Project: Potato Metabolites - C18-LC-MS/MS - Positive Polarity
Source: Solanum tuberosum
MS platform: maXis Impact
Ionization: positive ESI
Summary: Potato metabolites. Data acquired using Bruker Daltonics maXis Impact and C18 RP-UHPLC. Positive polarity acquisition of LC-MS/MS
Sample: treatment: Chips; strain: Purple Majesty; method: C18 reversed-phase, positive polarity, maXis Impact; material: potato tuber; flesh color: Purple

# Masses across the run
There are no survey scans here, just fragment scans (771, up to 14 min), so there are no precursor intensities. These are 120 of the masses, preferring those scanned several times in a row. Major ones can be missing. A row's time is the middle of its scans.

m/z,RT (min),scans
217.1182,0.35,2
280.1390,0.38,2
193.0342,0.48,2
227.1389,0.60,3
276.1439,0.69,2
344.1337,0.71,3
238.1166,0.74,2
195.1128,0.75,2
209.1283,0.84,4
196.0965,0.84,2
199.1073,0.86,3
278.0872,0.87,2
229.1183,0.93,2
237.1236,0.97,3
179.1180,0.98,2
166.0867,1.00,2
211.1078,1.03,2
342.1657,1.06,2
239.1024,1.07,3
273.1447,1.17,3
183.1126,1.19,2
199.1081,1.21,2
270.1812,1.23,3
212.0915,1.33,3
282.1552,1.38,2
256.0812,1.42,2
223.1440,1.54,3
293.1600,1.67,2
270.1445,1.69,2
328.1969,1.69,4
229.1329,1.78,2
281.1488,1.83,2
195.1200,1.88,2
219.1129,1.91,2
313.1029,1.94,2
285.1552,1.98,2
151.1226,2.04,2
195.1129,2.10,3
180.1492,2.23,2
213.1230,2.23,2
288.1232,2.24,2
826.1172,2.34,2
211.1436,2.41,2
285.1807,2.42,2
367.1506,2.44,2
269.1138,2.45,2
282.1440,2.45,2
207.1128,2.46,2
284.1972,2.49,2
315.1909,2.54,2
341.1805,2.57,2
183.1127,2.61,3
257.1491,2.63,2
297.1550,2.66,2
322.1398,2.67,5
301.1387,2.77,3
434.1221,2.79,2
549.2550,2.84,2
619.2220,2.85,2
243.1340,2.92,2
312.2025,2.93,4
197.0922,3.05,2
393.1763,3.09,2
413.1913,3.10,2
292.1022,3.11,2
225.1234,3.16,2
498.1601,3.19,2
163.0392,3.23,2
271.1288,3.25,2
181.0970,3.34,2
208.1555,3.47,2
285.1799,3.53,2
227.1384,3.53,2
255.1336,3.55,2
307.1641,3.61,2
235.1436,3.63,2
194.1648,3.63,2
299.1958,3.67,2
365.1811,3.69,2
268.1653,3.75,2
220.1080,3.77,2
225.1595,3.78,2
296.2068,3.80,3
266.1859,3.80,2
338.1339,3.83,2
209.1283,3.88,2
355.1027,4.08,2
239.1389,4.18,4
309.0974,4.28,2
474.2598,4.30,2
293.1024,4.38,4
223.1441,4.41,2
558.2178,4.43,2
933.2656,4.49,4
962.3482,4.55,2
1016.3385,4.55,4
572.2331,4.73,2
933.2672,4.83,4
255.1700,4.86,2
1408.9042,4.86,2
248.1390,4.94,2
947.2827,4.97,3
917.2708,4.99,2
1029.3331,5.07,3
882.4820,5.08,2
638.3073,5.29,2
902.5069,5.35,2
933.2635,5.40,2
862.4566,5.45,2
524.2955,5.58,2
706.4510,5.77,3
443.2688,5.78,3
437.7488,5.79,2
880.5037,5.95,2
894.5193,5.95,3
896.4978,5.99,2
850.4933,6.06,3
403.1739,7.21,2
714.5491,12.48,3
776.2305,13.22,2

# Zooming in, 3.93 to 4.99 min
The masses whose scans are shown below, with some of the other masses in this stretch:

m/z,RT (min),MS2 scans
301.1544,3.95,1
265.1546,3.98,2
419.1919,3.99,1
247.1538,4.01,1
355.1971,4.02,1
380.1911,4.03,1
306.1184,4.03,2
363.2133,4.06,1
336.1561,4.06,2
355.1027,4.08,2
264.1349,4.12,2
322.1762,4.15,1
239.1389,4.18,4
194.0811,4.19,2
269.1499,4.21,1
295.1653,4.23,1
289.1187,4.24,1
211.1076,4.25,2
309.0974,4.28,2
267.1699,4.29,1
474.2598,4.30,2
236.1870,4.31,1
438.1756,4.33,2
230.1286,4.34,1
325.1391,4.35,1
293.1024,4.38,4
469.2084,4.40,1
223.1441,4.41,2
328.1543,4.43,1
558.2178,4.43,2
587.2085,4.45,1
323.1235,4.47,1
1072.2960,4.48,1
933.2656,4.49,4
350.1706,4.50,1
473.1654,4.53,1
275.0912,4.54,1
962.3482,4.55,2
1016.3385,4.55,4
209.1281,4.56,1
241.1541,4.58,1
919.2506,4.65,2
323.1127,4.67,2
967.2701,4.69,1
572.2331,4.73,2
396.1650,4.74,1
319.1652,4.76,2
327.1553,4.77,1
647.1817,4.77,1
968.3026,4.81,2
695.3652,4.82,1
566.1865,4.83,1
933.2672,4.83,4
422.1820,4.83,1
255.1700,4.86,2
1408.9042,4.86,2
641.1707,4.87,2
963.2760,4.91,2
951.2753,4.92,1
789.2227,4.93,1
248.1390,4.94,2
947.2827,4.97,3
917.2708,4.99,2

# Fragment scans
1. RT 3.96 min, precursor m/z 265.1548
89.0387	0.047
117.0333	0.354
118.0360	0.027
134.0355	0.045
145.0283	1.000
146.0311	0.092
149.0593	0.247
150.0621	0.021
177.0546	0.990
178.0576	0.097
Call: [M+H]+ of Feruloylputrescine (C14H20N2O3); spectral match. COc1cc(C=CC(=O)NCCCCN)ccc1O.
Peak formulas, by exact mass: m/z 177.0546 C10H9O3+ feruloyl acylium; m/z 149.0593 C9H9O2+ (*C=Cc1ccc(O)c(OC)c1); m/z 145.0283 C9H5O2+; m/z 117.0333 C8H5O+; m/z 89.0387 C7H5+

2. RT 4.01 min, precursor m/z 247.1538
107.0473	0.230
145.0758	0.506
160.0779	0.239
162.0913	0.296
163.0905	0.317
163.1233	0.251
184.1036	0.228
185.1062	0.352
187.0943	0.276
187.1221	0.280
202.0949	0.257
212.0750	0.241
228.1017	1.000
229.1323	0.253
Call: Neutral losses: C2H7N to 202.0949. Low-mass fragments fit 145.0758 C9H9N2+.

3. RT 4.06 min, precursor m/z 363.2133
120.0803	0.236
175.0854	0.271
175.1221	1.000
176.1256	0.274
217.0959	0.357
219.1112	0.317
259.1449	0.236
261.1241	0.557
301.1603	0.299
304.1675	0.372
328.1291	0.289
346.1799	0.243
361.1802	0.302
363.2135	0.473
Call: Low-mass fragments fit 120.0803 C8H10N+. Often a marker: 120.0803 (phenylalanine immonium); isomers are possible.

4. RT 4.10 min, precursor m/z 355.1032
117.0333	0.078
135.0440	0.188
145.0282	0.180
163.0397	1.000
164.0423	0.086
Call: Level 2: Chlorogenic Acid | C16H18O9 | [M+H]+ | O=C(C=Cc1ccc(O)c(O)c1)OC1CC(O)(C(=O)O)CC(O)C1O Could also be Cryptochlorogenic acid (O=C(C=Cc1ccc(O)c(O)c1)OC1C(O)CC(O)(C(=O)O)CC1O).
Peak formulas, by exact mass: m/z 163.0397 C9H7O3+; m/z 145.0282 C9H5O2+; m/z 135.0440 C8H7O2+; m/z 117.0333 C8H5O+

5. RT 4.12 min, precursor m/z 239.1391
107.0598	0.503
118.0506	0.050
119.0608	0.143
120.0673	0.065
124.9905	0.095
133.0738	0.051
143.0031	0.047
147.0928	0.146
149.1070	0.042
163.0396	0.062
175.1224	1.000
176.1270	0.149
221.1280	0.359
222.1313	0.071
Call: Ion C12H19N2O3+, likely [M+H]+ of C12H18N2O3; structure open. (p = 0.96).
Peak formulas, by exact mass: m/z 221.1280 C12H17N2O2+ loss of H2O; m/z 175.1224 C11H15N2+ loss of CH2O2 + H2O; m/z 149.1070 C9H13N2+ loss of C3H6O3; m/z 147.0928 C9H11N2+ loss of C3H8O3; m/z 119.0608 C7H7N2+; m/z 118.0506 C4H8NO3+; m/z 107.0598 C6H7N2+

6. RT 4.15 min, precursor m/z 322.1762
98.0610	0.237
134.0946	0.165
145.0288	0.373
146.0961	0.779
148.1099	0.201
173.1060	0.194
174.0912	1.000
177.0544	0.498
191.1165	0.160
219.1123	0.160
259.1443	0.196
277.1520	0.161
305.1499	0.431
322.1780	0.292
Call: Ion C16H24N3O4+, likely [M+H]+ of C16H23N3O4; structure open. (p = 0.73).
Peak formulas, by exact mass: m/z 322.1780 precursor; m/z 305.1499 C16H21N2O4+ loss of NH3; m/z 259.1443 C15H19N2O2+ loss of CH5NO2; m/z 219.1123 C12H15N2O2+; m/z 191.1165 C11H15N2O+; m/z 177.0544 C10H9O3+; m/z 174.0912 C11H12NO+; m/z 173.1060 C11H13N2+; m/z 146.0961 C10H12N+; m/z 145.0288 C9H5O2+; m/z 98.0610 C5H8NO+

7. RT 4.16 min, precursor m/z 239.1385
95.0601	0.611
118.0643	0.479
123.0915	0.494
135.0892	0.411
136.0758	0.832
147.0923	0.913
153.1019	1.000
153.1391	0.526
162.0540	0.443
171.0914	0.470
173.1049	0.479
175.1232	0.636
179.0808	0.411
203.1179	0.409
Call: Ion formula probably C12H19N2O3+. (p = 0.58).
Candidates for C12H18N2O3 [M+H]+, with the chance of each: N-[3-[bis(2-hydroxyethyl)amino]phenyl]acetamide, CC(=O)Nc1cccc(N(CCO)CCO)c1: 11%; other: 89%
Peak formulas, by exact mass: m/z 203.1179 C12H15N2O+ loss of 2 H2O; m/z 179.0808 C9H11N2O2+ loss of C3H8O; m/z 175.1232 C11H15N2+ loss of CH2O2 + H2O; m/z 171.0914 C11H11N2+; m/z 162.0540 C9H8NO2+; m/z 153.1391 C9H17N2+ loss of C3H2O3; m/z 153.1019 C8H13N2O+ loss of C4H6O2; m/z 147.0923 C9H11N2+ loss of C3H8O3; m/z 136.0758 C8H10NO+; m/z 123.0915 C7H11N2+; m/z 118.0643 C8H8N+; m/z 95.0601 C5H7N2+

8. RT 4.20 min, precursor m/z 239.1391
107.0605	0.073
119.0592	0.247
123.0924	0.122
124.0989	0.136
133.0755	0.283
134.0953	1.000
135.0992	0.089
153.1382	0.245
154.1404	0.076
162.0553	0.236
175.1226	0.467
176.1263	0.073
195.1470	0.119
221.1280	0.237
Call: Ion C12H19N2O3+, likely [M+H]+ of C12H18N2O3; structure open. (p = 0.82).
Peak formulas, by exact mass: m/z 221.1280 C12H17N2O2+ loss of H2O; m/z 175.1226 C11H15N2+ loss of CH2O2 + H2O; m/z 162.0553 C9H8NO2+; m/z 153.1382 C9H17N2+ loss of C3H2O3; m/z 134.0953 C9H12N+; m/z 133.0755 C8H9N2+; m/z 123.0924 C7H11N2+; m/z 119.0592 C7H7N2+; m/z 107.0605 C6H7N2+

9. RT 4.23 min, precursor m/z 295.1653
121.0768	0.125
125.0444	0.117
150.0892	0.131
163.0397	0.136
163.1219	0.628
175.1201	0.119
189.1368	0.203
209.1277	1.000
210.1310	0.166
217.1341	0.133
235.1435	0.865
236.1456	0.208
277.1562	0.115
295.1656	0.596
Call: Ion C15H23N2O4+, likely [M+H]+ of C15H22N2O4; structure open. (p = 0.87).
Peak formulas, by exact mass: m/z 295.1656 precursor; m/z 277.1562 C15H21N2O3+ loss of H2O; m/z 235.1435 C13H19N2O2+ loss of C2H4O2; m/z 217.1341 C13H17N2O+ loss of C2H6O3; m/z 209.1277 C11H17N2O2+ loss of C4H6O2; m/z 163.1219 C10H15N2+; m/z 163.0397 C9H7O3+; m/z 121.0768 C7H9N2+

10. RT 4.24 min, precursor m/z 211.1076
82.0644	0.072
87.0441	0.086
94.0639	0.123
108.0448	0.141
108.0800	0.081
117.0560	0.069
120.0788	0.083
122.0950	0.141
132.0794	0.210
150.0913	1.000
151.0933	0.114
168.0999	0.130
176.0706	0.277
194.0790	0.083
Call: Composition C10H15N2O3+; not identified further. (p = 1.00).
Peak formulas, by exact mass: m/z 176.0706 C10H10NO2+ loss of H2O + NH3; m/z 150.0913 C9H12NO+ loss of CH3NO2; m/z 108.0800 C7H10N+; m/z 108.0448 C6H6NO+; m/z 94.0639 C6H8N+; m/z 87.0441 C4H7O2+; m/z 82.0644 C5H8N+

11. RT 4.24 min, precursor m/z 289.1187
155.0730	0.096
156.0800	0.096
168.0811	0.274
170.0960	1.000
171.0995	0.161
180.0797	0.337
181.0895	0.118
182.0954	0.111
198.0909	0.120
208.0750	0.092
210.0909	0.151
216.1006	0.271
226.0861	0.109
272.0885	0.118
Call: Ion C15H17N2O4+, likely [M+H]+ of C15H16N2O4; structure open. (p = 0.97).
Candidates for C15H16N2O4 [M+H]+, with the chance of each: O=C(O)CCC1NC(C(=O)O)Cc2c1[nH]c1ccccc21: 49%; O=C(O)CCC1(C(=O)O)NCCc2c1[nH]c1ccccc21: 9%; other: 42%
Peak formulas, by exact mass: m/z 226.0861 C14H12NO2+ loss of CH5NO2; m/z 216.1006 C13H14NO2+ loss of C2H3NO2; m/z 210.0909 C14H12NO+ loss of CH5NO3; m/z 208.0750 C14H10NO+; m/z 198.0909 C13H12NO+ loss of C2H5NO3; m/z 182.0954 C13H12N+; m/z 181.0895 C13H11N+•; m/z 180.0797 C13H10N+; m/z 170.0960 C12H12N+; m/z 168.0811 C12H10N+; m/z 156.0800 C11H10N+

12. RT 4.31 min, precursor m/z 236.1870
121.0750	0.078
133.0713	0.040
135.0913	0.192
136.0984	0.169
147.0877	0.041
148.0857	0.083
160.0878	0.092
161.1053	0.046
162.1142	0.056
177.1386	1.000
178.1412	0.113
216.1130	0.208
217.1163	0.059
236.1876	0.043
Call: Ion C12H22N5+, likely [M+H]+ of C12H21N5; structure open. (p = 0.93).
Peak formulas, by exact mass: m/z 236.1876 precursor; m/z 177.1386 C11H17N2+ loss of CH5N3; m/z 148.0857 C8H10N3+ loss of C4H12N2; m/z 136.0984 C8H12N2+•; m/z 135.0913 C8H11N2+; m/z 121.0750 C7H9N2+

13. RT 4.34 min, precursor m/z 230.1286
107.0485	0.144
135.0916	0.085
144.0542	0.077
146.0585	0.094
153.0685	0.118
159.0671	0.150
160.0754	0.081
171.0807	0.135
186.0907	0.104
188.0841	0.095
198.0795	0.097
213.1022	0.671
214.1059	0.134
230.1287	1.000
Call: Composition C13H16N3O+; not identified further. (p = 0.98).
Peak formulas, by exact mass: m/z 230.1287 precursor; m/z 213.1022 C13H13N2O+ loss of NH3; m/z 198.0795 C12H10N2O+•; m/z 186.0907 C12H12NO+ loss of CH4N2; m/z 171.0807 C12H11O+ loss of CH5N3; m/z 160.0754 C10H10NO+ loss of C3H6N2; m/z 159.0671 C10H9NO+•; m/z 153.0685 C12H9+ loss of CH7N3O; m/z 135.0916 C8H11N2+ loss of C5H5NO; m/z 107.0485 C7H7O+

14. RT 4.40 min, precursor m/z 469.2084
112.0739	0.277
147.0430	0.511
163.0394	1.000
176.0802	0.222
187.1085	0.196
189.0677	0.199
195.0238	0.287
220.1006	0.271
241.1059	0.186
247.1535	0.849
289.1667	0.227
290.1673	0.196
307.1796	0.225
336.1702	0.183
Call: Not annotated.

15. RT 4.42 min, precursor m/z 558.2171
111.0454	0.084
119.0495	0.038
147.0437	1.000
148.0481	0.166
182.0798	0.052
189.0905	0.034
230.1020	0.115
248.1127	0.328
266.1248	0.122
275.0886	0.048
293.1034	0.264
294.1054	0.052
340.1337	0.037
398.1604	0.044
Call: Ion C25H36NO13+, likely [M+H]+ of C25H35NO13; structure open. (p = 0.91).
Peak formulas, by exact mass: m/z 398.1604 C22H24NO6+; m/z 293.1034 C15H17O6+; m/z 266.1248 C10H20NO7+; m/z 248.1127 C10H18NO6+; m/z 230.1020 C10H16NO5+; m/z 182.0798 C9H12NO3+; m/z 147.0437 C9H7O2+

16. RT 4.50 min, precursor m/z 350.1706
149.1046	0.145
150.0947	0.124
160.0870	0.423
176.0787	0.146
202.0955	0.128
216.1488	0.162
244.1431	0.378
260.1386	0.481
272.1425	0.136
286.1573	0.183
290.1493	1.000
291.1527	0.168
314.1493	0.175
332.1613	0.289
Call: Ion C17H24N3O5+, likely [M+H]+ of C17H23N3O5; structure open. (p = 0.91).
Peak formulas, by exact mass: m/z 332.1613 C17H22N3O4+ loss of H2O; m/z 314.1493 C17H20N3O3+ loss of 2 H2O; m/z 290.1493 C15H20N3O3+ loss of C2H4O2; m/z 260.1386 C14H18N3O2+ loss of C3H6O3; m/z 244.1431 C14H18N3O+; m/z 216.1488 C13H18N3+; m/z 160.0870 C9H10N3+

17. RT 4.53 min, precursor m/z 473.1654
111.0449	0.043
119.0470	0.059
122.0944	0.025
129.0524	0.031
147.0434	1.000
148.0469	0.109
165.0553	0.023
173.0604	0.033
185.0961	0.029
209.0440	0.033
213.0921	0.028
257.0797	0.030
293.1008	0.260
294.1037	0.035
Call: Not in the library, but it fragments like a known compound (O=C(C=Cc1ccc(O)cc1)OCC1OC(O)C(OC2OC(CO)C(O)C(O)C2O)C(O)C1O) offset by -15.9949 = -O. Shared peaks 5, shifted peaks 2. That gives C21H28O12 ([M+H]+). The link is tentative.
Peak formulas, by exact mass: m/z 293.1008 C15H17O6+; m/z 165.0553 C9H9O3+; m/z 147.0434 C9H7O2+

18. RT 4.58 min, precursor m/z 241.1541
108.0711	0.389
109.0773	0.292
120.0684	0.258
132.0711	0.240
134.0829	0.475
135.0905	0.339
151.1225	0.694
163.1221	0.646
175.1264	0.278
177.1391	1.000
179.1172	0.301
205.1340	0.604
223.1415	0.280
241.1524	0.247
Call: Ion C12H21N2O3+, likely [M+H]+ of C12H20N2O3; structure open. (p = 0.97).
Peak formulas, by exact mass: m/z 241.1524 precursor; m/z 205.1340 C12H17N2O+ loss of 2 H2O; m/z 179.1172 C10H15N2O+ loss of C2H6O2; m/z 177.1391 C11H17N2+ loss of CH2O2 + H2O; m/z 163.1221 C10H15N2+ loss of C2H6O3; m/z 151.1225 C9H15N2+ loss of C3H6O3; m/z 135.0905 C8H11N2+; m/z 134.0829 C8H10N2+•; m/z 120.0684 C7H8N2+•

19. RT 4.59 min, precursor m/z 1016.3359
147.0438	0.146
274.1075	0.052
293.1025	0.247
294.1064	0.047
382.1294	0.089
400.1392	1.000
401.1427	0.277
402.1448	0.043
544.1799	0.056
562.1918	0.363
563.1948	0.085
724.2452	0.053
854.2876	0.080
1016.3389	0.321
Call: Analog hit: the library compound | COc1cc(-c2[o+]c3cccc(OC4OC(CO)C(O)C(O)C4O)c3cc2OC2OC(COC3OC(C)C(OC(=O)C=Cc4ccc(O)cc4)C(O)C3O)C(O)C(O)C2O)cc(O)c1O | [M]+ | delta +99.0684 | +C5H9NO. 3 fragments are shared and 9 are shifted. Ion formula C48H58NO23+. The link is tentative.
Peak formulas, by exact mass: m/z 1016.3389 precursor; m/z 562.1918 C27H32NO12+; m/z 400.1392 C21H22NO7+; m/z 293.1025 C15H17O6+; m/z 147.0438 C9H7O2+

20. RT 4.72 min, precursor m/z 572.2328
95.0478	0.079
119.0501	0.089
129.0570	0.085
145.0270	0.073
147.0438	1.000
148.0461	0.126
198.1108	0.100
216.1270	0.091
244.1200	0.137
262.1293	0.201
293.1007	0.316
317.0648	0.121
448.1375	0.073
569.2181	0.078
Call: Ion formula probably C26H38NO13+. (p = 0.58).
Peak formulas, by exact mass: m/z 293.1007 C15H17O6+; m/z 262.1293 C11H20NO6+; m/z 198.1108 C10H16NO3+; m/z 147.0438 C9H7O2+; m/z 119.0501 C8H7O+; m/z 95.0478 C6H7O+

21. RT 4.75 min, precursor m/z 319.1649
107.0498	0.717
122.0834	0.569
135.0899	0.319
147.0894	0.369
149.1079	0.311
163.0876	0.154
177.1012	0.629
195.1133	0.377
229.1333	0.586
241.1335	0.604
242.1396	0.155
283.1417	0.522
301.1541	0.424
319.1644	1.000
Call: Ion C17H23N2O4+, likely [M+H]+ of C17H22N2O4; structure open. (p = 0.95).
Peak formulas, by exact mass: m/z 319.1644 precursor; m/z 301.1541 C17H21N2O3+ loss of H2O; m/z 283.1417 C17H19N2O2+ loss of 2 H2O; m/z 241.1335 C15H17N2O+ loss of C2H6O3; m/z 229.1333 C14H17N2O+ loss of C3H6O3; m/z 195.1133 C10H15N2O2+; m/z 177.1012 C10H13N2O+; m/z 163.0876 C9H11N2O+; m/z 149.1079 C9H13N2+; m/z 122.0834 C7H10N2+•; m/z 107.0498 C7H7O+

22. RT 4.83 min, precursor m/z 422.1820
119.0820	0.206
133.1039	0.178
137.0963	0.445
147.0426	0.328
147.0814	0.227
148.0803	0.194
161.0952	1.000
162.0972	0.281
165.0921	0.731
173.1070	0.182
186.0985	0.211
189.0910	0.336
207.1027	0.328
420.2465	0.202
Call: Low-mass fragments fit 173.1070 C11H13N2+, 165.0921 C10H13O2+.

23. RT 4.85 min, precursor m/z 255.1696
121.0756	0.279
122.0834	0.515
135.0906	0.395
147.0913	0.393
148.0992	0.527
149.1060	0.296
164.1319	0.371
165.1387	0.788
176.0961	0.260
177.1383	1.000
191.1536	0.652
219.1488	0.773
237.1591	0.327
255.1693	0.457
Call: Ion C13H23N2O3+, likely [M+H]+ of C13H22N2O3; structure open. (p = 0.79).
Peak formulas, by exact mass: m/z 255.1693 precursor; m/z 237.1591 C13H21N2O2+ loss of H2O; m/z 219.1488 C13H19N2O+ loss of 2 H2O; m/z 191.1536 C12H19N2+ loss of CH2O2 + H2O; m/z 177.1383 C11H17N2+ loss of C2H6O3; m/z 165.1387 C10H17N2+ loss of C3H6O3; m/z 164.1319 C10H16N2+•; m/z 149.1060 C9H13N2+; m/z 148.0992 C9H12N2+•; m/z 135.0906 C8H11N2+; m/z 122.0834 C7H10N2+•; m/z 121.0756 C7H9N2+

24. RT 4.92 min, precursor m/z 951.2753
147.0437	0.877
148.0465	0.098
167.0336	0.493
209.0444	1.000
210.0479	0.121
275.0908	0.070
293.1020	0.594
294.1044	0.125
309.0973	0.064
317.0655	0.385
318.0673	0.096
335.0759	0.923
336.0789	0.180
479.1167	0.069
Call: Ion C43H51O24+, likely [M+H]+ of C43H50O24; structure open. (p = 0.81).
Peak formulas, by exact mass: m/z 479.1167 C22H23O12+; m/z 335.0759 C16H15O8+; m/z 317.0655 C16H13O7+; m/z 309.0973 C15H17O7+; m/z 293.1020 C15H17O6+; m/z 275.0908 C15H15O5+; m/z 209.0444 C10H9O5+; m/z 167.0336 C8H7O4+; m/z 147.0437 C9H7O2+

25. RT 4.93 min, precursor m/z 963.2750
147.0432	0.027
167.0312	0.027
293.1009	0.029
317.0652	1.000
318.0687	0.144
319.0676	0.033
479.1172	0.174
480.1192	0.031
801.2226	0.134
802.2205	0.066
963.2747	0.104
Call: [M]+ of C44H51O24; a weak lead is COc1cc(C=CC(=O)OC2C(C)OC(OCC3OC(Oc4cc5c(OC6OC(CO)C(O)C(O)C6O)cc(O)cc5[o+]c4-c4cc(O)c(O)c(OC)c4)C(O)C(O)C3O)C(O)C2O)ccc1O or something close to it. (p = 0.53).
Candidates for C44H51O24 [M]+, with the chance of each: COc1cc(C=CC(=O)OC2C(C)OC(OCC3OC(Oc4cc5c(OC6OC(CO)C(O)C(O)C6O)cc(O)cc5[o+]c4-c4cc(O)c(O)c(OC)c4)C(O)C(O)C3O)C(O)C2O)ccc1O: 33%; COc1ccc(C=CC(=O)OC2C(C)OC(OCC3OC(Oc4cc5c(OC6OC(CO)C(O)C(O)C6O)cc(O)cc5[o+]c4-c4cc(O)c(O)c(OC)c4)C(O)C(O)C3O)C(O)C2O)cc1O: 4%; COc1cc(C=CC(=O)OC2C(O)C(C)OC(OC3C(CO)OC(Oc4cc5c(OC6OC(CO)C(O)C(O)C6O)cc(O)cc5[o+]c4-c4cc(O)c(O)c(OC)c4)C(O)C3O)C2O)ccc1O: 4%; other: 59%
Peak formulas, by exact mass: m/z 963.2747 precursor; m/z 801.2226 C38H41O19+; m/z 479.1172 C22H23O12+; m/z 317.0652 C16H13O7+

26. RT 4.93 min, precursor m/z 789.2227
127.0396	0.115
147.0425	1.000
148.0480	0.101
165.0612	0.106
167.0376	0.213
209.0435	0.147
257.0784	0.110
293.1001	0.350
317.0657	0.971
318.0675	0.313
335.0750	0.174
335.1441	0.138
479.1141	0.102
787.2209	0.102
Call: Ion C37H41O19+, likely [M+H]+ of C37H40O19; structure open.

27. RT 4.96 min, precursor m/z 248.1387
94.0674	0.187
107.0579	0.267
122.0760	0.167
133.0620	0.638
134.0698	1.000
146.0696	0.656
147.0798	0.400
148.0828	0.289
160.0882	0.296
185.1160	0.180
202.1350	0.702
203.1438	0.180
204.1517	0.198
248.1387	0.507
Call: Ion C13H18N3O2+, likely [M+H]+ of C13H17N3O2; structure open.

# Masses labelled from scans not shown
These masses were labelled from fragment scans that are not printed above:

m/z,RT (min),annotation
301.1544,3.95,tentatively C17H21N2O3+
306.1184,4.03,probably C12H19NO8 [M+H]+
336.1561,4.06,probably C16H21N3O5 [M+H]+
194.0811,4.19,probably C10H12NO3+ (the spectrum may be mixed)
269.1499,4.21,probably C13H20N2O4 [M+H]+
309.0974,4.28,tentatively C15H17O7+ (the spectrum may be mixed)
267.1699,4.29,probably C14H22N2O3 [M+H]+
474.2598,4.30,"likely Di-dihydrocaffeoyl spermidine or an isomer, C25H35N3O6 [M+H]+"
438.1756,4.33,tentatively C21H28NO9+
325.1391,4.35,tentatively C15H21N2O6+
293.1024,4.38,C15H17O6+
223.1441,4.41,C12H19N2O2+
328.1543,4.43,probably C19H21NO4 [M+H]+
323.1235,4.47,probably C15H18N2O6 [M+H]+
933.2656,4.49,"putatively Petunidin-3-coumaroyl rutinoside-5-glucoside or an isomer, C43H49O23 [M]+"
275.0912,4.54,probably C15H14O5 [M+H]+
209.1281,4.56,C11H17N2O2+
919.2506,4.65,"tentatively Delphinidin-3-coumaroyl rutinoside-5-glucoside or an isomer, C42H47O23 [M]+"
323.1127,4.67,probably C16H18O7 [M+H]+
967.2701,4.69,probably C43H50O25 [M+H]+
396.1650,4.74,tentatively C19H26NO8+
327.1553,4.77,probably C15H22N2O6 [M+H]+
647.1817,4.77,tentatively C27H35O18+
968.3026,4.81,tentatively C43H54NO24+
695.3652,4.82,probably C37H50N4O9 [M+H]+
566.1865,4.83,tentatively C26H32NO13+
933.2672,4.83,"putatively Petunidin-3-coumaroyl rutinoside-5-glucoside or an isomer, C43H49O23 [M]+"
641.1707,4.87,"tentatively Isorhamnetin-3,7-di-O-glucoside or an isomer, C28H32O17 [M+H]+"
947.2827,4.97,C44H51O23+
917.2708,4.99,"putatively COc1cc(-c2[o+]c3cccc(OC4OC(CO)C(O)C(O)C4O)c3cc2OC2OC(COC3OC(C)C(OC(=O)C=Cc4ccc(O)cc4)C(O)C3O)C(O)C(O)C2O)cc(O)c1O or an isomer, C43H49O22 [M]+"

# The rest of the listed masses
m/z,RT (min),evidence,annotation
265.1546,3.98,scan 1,"putatively Feruloylputrescine, C14H20N2O3 [M+H]+"
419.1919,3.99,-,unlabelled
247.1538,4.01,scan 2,unlabelled
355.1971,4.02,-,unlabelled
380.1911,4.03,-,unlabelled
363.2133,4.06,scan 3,unlabelled
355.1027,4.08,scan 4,"putatively Chlorogenic Acid or an isomer, C16H18O9 [M+H]+"
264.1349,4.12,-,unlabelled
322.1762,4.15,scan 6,probably C16H23N3O4 [M+H]+
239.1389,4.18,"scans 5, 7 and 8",probably C12H18N2O3 [M+H]+
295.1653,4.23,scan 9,probably C15H22N2O4 [M+H]+
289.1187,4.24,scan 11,probably C15H16N2O4 [M+H]+
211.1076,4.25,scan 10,C10H15N2O3+
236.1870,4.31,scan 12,probably C12H21N5 [M+H]+
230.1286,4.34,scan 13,C13H16N3O+
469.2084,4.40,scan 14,unlabelled
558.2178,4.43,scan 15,probably C25H35NO13 [M+H]+
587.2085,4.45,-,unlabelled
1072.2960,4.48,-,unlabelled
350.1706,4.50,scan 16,probably C17H23N3O5 [M+H]+
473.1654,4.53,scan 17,probably C21H28O12 [M+H]+
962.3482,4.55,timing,probably [2M+NH4]+ of the molecule that gives 473.1654 (C21H28O12)
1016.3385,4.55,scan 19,C48H58NO23+
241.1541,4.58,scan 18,probably C12H20N2O3 [M+H]+
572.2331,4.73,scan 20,tentatively C26H38NO13+
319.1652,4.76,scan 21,probably C17H22N2O4 [M+H]+
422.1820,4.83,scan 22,unlabelled
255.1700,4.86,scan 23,probably C13H22N2O3 [M+H]+
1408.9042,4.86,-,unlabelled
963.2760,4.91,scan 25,"tentatively COc1cc(C=CC(=O)OC2C(C)OC(OCC3OC(Oc4cc5c(OC6OC(CO)C(O)C(O)C6O)cc(O)cc5[o+]c4-c4cc(O)c(O)c(OC)c4)C(O)C(O)C3O)C(O)C2O)ccc1O or an isomer, C44H51O24 [M]+"
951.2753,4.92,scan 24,probably C43H50O24 [M+H]+
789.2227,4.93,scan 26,probably C37H40O19 [M+H]+
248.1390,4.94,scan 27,probably C13H17N3O2 [M+H]+

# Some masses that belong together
- At 4.53 min, 2 masses probably come from one molecule, C21H28O12: 473.1654 [M+H]+ and 962.3482 [2M+NH4]+.